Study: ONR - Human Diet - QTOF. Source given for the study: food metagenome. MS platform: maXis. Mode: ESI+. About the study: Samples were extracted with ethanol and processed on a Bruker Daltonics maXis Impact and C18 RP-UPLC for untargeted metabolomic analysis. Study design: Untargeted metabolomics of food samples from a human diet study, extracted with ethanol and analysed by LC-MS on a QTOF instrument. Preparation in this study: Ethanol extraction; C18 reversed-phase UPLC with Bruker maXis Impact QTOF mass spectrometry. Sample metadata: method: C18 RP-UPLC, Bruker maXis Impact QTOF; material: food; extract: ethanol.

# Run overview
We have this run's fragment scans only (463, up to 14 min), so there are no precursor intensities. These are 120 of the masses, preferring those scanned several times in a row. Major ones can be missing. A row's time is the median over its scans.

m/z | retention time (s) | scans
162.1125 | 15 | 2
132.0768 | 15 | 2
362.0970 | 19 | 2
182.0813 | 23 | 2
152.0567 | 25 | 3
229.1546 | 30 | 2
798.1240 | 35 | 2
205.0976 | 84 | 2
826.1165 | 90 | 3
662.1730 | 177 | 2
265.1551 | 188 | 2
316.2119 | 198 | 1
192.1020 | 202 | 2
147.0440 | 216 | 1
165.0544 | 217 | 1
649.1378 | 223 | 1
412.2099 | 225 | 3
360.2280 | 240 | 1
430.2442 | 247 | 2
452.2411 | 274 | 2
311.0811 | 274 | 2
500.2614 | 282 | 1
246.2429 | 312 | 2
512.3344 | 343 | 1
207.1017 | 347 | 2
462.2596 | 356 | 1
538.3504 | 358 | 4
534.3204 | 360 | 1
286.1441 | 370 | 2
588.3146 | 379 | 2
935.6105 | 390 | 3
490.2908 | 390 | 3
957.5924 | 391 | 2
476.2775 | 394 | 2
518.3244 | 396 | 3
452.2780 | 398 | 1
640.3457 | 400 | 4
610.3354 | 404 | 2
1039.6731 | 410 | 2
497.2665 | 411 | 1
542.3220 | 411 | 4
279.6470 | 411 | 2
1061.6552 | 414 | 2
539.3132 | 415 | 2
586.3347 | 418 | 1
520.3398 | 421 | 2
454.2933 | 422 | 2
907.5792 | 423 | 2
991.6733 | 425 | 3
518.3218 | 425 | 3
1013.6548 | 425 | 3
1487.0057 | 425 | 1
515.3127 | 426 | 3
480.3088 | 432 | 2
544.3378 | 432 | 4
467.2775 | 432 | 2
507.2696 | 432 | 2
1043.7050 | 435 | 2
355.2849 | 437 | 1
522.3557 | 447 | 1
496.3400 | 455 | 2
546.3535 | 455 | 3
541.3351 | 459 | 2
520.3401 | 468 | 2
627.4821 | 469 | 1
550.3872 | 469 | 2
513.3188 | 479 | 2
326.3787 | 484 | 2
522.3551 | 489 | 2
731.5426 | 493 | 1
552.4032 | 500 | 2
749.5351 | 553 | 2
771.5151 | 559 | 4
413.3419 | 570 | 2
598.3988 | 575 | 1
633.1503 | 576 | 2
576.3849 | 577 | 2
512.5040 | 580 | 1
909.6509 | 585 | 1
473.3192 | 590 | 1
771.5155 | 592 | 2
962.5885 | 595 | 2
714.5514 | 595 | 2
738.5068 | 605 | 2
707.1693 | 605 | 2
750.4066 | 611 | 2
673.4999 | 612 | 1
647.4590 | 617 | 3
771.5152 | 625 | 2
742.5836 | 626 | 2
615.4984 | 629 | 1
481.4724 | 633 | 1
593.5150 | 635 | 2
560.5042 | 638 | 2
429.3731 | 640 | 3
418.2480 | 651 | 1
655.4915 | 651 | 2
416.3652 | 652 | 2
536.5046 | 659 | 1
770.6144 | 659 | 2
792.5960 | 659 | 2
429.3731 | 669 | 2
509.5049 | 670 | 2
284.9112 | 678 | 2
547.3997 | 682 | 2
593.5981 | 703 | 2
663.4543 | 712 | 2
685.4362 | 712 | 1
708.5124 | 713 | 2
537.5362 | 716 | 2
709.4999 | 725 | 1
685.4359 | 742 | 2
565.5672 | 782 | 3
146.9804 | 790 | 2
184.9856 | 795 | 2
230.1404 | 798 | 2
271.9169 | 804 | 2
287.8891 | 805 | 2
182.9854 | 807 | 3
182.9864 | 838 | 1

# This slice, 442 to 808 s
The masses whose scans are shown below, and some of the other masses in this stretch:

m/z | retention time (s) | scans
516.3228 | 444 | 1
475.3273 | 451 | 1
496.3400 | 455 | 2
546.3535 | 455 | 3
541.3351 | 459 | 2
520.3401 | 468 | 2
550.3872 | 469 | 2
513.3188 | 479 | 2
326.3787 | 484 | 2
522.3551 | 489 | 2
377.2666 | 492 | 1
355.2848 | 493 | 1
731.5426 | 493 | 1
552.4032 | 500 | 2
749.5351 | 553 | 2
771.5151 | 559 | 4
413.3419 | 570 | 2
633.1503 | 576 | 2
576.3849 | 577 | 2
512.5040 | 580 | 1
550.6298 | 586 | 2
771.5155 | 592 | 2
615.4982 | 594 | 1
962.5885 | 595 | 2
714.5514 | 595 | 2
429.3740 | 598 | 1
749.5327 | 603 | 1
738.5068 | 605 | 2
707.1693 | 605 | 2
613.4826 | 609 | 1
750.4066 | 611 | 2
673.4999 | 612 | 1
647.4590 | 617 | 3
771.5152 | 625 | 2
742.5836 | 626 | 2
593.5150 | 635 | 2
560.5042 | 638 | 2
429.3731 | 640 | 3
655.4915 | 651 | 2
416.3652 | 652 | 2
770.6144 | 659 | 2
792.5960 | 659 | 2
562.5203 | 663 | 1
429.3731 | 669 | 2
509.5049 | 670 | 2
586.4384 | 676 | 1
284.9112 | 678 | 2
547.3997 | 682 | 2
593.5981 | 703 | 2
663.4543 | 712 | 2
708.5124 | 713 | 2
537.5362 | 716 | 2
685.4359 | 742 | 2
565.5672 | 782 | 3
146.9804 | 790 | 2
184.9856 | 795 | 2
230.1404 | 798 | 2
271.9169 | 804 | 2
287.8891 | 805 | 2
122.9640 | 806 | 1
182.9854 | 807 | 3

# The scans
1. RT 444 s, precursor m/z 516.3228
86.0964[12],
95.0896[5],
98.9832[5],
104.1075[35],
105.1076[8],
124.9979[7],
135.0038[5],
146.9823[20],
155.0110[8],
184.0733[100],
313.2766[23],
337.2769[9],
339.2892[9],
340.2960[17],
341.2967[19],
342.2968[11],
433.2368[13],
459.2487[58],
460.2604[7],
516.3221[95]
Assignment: Small ions: 104.1075 C5H14NO+, 86.0964 C5H12N+. Possible markers: 104.1075 (choline). No confident formula. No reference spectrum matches.

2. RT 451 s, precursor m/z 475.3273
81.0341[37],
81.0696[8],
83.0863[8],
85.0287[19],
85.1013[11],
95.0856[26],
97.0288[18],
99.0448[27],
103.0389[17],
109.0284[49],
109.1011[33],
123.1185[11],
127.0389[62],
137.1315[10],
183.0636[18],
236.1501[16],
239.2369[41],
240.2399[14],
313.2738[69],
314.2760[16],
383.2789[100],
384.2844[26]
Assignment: Mass differences fit C6H10O5 to 313.2738. Small ions: 127.0389 C6H7O3+, 109.1011 C8H13+, 109.0284 C6H5O2+, 103.0389 C4H7O3+, 99.0448 C5H7O2+, 97.0288 C5H5O2+, 95.0856 C7H11+, 85.1013 C6H13+, 85.0287 C4H5O2+, 83.0863 C6H11+, 81.0696 C6H9+, 81.0341 C5H5O+. No confident formula. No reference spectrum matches.

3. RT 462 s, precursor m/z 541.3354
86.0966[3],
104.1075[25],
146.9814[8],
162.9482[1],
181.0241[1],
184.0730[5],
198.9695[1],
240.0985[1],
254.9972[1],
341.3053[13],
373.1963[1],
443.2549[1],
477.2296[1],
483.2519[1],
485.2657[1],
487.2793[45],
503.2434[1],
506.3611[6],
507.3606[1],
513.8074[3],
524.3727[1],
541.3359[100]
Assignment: Small ions: 104.1075 C5H14NO+, 86.0966 C5H12N+. Possible markers: 104.1075 (choline). No confident formula. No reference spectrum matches.

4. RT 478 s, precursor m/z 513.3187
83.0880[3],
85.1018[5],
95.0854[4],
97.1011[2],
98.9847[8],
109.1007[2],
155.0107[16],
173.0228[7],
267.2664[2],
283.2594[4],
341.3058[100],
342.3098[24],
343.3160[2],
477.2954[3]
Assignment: Probably LPG 18:0, C24H49O9P, as [M+H]+.
Peaks:
- m/z 85.1018 C6H13+
- m/z 95.0854 C7H11+
- m/z 98.9847 H4O4P+
- m/z 155.0107 C3H8O5P+
- m/z 341.3058 C21H41O3+

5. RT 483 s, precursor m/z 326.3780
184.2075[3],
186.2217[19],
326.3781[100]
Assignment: [M]+ of C22H48N; probably Didecyl-dimethylammonium, CCCCCCCCCC[N+](C)(C)CCCCCCCCCC or a near isomer. Likely class: Organonitrogen compounds. A better scan would help confirm this.
Peaks:
- m/z 184.2075 C12H26N+
- m/z 186.2217 C12H28N+
- m/z 326.3781 C22H48N+ (precursor)

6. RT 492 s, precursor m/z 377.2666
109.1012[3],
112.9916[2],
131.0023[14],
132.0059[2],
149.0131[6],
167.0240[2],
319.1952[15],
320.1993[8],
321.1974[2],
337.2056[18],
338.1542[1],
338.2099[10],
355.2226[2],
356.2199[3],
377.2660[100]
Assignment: The ion is C21H38NaO4+. This ion alone may not settle the call.

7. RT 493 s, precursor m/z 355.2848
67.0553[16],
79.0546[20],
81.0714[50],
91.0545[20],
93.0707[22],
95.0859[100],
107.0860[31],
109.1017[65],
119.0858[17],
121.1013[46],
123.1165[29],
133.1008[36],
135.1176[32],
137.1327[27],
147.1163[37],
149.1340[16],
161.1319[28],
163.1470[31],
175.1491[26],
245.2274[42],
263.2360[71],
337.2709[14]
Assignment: C21H39O4+; most likely C21H38O4 as [M+H]+. No structure assigned.
Peaks:
- m/z 67.0553 C5H7+
- m/z 79.0546 C6H7+
- m/z 91.0545 C7H7+
- m/z 93.0707 C7H9+
- m/z 95.0859 C7H11+
- m/z 107.0860 C8H11+
- m/z 109.1017 C8H13+
- m/z 119.0858 C9H11+
- m/z 121.1013 C9H13+
- m/z 123.1165 C9H15+
- m/z 133.1008 C10H13+
- m/z 135.1176 C10H15+
- m/z 137.1327 C10H17+
- m/z 175.1491 C13H19+
- m/z 245.2274 C18H29+

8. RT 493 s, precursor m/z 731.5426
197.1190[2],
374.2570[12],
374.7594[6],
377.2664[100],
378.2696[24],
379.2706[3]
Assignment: Comes out with scan 7, and together they fit one molecule, C21H38O4, as [M+H]+ there and [2M+Na]+ here. So this ion is probably C42H76NaO8+.
Peaks:
- m/z 377.2664 C21H38NaO4+

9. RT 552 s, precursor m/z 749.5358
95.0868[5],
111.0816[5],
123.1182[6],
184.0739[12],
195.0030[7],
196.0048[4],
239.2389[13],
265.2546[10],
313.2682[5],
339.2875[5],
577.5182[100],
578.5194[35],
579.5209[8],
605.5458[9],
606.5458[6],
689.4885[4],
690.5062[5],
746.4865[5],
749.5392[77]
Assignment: Best ion formula, uncertain: C40H78O10P+. A better scan would help confirm this.

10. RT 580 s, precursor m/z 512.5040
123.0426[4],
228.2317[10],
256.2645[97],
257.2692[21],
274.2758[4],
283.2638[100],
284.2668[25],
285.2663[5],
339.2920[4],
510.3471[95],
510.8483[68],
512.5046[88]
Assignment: The ion is C32H66NO3+. A better scan would help confirm this.

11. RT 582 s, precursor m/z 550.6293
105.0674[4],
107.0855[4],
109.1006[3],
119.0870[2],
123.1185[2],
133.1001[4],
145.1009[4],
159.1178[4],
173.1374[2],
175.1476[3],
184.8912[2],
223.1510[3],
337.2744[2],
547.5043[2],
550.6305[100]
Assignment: The ion is C38H80N+.

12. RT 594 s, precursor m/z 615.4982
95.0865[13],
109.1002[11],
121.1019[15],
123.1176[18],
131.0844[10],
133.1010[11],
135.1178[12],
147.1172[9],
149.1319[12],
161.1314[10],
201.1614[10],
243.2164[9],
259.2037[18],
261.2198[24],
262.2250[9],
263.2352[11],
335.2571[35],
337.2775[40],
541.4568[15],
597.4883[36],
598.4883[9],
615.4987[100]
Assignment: The ion is C39H67O5+. A better scan would help confirm this.

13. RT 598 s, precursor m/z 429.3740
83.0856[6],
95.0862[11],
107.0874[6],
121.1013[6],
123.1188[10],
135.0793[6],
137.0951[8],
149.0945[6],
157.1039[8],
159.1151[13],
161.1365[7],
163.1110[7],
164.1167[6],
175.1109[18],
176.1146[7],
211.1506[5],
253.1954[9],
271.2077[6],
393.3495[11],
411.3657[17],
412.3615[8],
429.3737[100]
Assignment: Best ion formula, uncertain: C29H49O2+.

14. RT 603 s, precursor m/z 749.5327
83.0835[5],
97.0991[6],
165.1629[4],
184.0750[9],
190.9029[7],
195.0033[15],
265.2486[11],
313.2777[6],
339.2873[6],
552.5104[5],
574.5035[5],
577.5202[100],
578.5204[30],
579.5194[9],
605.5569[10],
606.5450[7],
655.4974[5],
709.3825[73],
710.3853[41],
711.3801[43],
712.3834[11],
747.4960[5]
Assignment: The ion is C40H78O10P+. A better scan would help confirm this. Some main peaks are unassigned, so the spectrum may be mixed.

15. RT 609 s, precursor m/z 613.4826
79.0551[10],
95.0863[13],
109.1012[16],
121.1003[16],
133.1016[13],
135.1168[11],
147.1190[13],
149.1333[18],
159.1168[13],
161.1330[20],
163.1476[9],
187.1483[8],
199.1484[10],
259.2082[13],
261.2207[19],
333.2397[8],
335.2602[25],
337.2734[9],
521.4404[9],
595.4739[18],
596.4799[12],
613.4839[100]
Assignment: C39H65O5+; most likely C39H64O5 as [M+H]+. No structure assigned.

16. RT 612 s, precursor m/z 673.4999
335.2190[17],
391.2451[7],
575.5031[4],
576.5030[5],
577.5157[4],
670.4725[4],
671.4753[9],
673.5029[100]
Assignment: Best ion formula, uncertain: C39H70NaO7+. A better scan would help confirm this.

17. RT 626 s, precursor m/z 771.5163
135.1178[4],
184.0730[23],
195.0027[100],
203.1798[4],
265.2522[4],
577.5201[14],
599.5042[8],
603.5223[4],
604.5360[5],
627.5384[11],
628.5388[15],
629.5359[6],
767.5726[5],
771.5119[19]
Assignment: Best ion formula, uncertain: C40H77NaO10P+.
Peaks:
- m/z 135.1178 C10H15+
- m/z 195.0027 C3H9NaO6P+
- m/z 603.5223 C35H71O7+
- m/z 629.5359 C37H73O7+
- m/z 771.5119 C40H77NaO10P+ (precursor)

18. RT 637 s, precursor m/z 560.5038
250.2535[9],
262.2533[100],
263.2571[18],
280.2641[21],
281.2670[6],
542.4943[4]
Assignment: Tentatively the lipid Cer 36:4;O2 (C36H65NO3, [M+H]+).
Peaks:
- m/z 250.2535 C17H32N+
- m/z 262.2533 C18H32N+
- m/z 280.2641 C18H34NO+

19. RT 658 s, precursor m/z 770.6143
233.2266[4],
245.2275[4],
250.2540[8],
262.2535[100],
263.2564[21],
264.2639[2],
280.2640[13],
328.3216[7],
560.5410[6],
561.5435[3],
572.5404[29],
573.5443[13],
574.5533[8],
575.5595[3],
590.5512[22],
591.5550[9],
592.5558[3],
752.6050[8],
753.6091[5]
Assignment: [M+H]+ of HexCer 38:2;O3, C44H83NO9.
Peaks:
- m/z 233.2266 C17H29+
- m/z 245.2275 C18H29+
- m/z 250.2540 C17H32N+
- m/z 262.2535 C18H32N+
- m/z 280.2640 C18H34NO+
- m/z 328.3216 C20H42NO2+
- m/z 560.5410 C37H70NO2+
- m/z 572.5404 C38H70NO2+
- m/z 590.5512 C38H72NO3+
- m/z 752.6050 C44H82NO8+ (loss of H2O)

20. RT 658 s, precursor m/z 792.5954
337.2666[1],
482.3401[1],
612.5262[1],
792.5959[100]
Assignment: Elutes with scan 19, and the two masses fit one molecule, C44H83NO9, as [M+H]+ there and [M+Na]+ here. That would make the ion C44H83NNaO9+.

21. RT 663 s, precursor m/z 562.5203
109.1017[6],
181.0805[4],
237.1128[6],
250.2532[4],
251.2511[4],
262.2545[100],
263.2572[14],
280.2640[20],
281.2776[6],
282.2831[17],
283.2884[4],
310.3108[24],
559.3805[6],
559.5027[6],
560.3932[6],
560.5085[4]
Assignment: Formula candidates: C36H68NO3+, score 0.73. Top candidate: [M+H]+ of C36H67NO3. If C36H68NO3+: peaks explained: 310.3108 C20H40NO+, 280.2640 C18H34NO+, 262.2545 C18H32N+, 250.2532 C17H32N+, 109.1017 C8H13+. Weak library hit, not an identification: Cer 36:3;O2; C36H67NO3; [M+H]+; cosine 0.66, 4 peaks.

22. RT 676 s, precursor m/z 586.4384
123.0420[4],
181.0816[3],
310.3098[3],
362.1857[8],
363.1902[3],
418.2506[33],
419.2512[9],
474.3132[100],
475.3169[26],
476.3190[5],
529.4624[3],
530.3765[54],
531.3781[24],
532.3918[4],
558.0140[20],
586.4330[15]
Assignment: C36H61NO3P+; most likely C36H60NO3P as [M+H]+. No structure assigned. Likely class: Benzene and substituted derivatives. A better scan would help confirm this.
Structure candidates for C36H60NO3P [M+H]+, most likely first:
- CCCCN(CCCC)P(=O)(Oc1ccc(C(C)(C)C)cc1C(C)(C)C)Oc1ccc(C(C)(C)C)cc1C(C)(C)C (in silico), p=0.09
- CC(C)(C)c1cc(C(C)(C)C)c(OP(N)(=O)Oc2c(C(C)(C)C)cc(C(C)(C)C)cc2C(C)(C)C)c(C(C)(C)C)c1 (in silico), p=0.03
- none of these, p=0.88
Peaks:
- m/z 418.2506 C24H37NO3P+
- m/z 474.3132 C28H45NO3P+
- m/z 530.3765 C32H53NO3P+ (loss of C4H8)

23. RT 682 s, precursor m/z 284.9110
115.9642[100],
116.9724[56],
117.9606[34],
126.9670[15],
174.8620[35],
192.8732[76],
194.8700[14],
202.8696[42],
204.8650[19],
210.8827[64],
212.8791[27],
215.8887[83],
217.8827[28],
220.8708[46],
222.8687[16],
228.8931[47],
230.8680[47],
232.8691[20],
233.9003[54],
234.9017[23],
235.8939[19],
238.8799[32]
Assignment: Reads as inorganic or metal-containing ion.

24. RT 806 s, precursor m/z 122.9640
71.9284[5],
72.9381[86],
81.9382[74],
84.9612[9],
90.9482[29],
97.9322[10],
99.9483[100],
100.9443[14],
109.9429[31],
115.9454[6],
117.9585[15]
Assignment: Reads as inorganic or metal-containing ion.

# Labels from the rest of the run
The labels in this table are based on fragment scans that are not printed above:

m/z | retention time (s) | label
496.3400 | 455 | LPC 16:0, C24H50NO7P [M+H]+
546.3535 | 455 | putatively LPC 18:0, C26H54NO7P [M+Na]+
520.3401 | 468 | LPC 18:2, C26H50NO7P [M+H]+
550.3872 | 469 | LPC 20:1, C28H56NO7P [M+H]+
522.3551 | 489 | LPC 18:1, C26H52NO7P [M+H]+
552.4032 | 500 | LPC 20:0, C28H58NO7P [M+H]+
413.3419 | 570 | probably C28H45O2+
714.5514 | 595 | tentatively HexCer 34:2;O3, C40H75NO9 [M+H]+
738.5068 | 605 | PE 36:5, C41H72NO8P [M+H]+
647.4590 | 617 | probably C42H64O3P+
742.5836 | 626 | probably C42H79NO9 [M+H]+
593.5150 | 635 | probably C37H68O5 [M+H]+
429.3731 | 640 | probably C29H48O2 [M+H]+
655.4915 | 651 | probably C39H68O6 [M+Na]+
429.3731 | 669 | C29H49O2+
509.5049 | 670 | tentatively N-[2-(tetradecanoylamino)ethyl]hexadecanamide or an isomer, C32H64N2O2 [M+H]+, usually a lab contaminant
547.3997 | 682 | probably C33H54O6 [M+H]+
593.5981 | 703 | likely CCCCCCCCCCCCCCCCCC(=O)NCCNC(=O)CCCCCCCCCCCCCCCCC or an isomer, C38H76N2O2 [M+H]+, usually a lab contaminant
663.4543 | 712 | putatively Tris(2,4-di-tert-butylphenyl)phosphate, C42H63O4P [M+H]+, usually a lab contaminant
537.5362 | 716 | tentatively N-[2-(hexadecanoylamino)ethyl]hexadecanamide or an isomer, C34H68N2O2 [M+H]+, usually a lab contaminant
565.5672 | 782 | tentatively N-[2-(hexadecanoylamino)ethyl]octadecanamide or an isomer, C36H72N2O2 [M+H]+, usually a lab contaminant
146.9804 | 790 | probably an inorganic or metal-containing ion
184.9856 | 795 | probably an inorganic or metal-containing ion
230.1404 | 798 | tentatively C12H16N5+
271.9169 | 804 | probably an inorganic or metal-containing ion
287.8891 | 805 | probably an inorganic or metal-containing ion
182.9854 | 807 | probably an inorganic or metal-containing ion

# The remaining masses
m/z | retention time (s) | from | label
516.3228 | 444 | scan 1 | unknown
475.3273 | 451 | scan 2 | unknown
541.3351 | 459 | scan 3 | unknown
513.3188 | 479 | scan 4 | likely LPG 18:0, C24H49O9P [M+H]+
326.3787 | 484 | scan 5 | likely Didecyl-dimethylammonium or an isomer, C22H48N [M]+, usually a lab contaminant
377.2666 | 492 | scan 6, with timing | probably [M+Na]+ of the molecule that gives 355.2848 (C21H38O4)
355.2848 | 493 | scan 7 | probably C21H38O4 [M+H]+
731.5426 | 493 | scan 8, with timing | probably [2M+Na]+ of the molecule that gives 355.2848 (C21H38O4)
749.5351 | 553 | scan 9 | tentatively C40H78O10P+
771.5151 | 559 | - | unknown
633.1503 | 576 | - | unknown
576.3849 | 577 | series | likely a PEG-type polymer or detergent, one of a series 44.026 Da apart in neutral mass
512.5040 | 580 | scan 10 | probably C32H66NO3+
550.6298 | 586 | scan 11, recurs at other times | probably C38H80N+ (perhaps background, or a peak's tail)
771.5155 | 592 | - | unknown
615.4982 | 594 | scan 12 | probably C39H67O5+
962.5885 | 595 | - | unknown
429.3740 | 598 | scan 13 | tentatively C29H49O2+
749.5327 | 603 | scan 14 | probably C40H78O10P+ (the spectrum may be mixed)
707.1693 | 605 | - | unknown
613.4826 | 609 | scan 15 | probably C39H64O5 [M+H]+
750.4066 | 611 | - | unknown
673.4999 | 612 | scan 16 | tentatively C39H70NaO7+
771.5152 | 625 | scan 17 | tentatively C40H77NaO10P+
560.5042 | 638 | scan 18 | tentatively Cer 36:4;O2, C36H65NO3 [M+H]+
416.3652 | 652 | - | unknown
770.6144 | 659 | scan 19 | HexCer 38:2;O3, C44H83NO9 [M+H]+
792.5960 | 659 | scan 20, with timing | probably [M+Na]+ of the molecule that gives 770.6144 (HexCer 38:2;O3)
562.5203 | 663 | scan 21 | unknown
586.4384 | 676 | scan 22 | probably C36H60NO3P [M+H]+
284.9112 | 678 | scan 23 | probably an inorganic or metal-containing ion
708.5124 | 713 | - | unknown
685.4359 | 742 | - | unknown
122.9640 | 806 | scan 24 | probably an inorganic or metal-containing ion

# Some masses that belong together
- At 493 s, 3 masses probably come from one molecule, C21H38O4: 355.2848 [M+H]+, 377.2666 [M+Na]+ and 731.5426 [2M+Na]+.
- At 659 s, 2 masses probably come from one molecule, HexCer 38:2;O3 (C44H83NO9): 770.6144 [M+H]+ and 792.5960 [M+Na]+.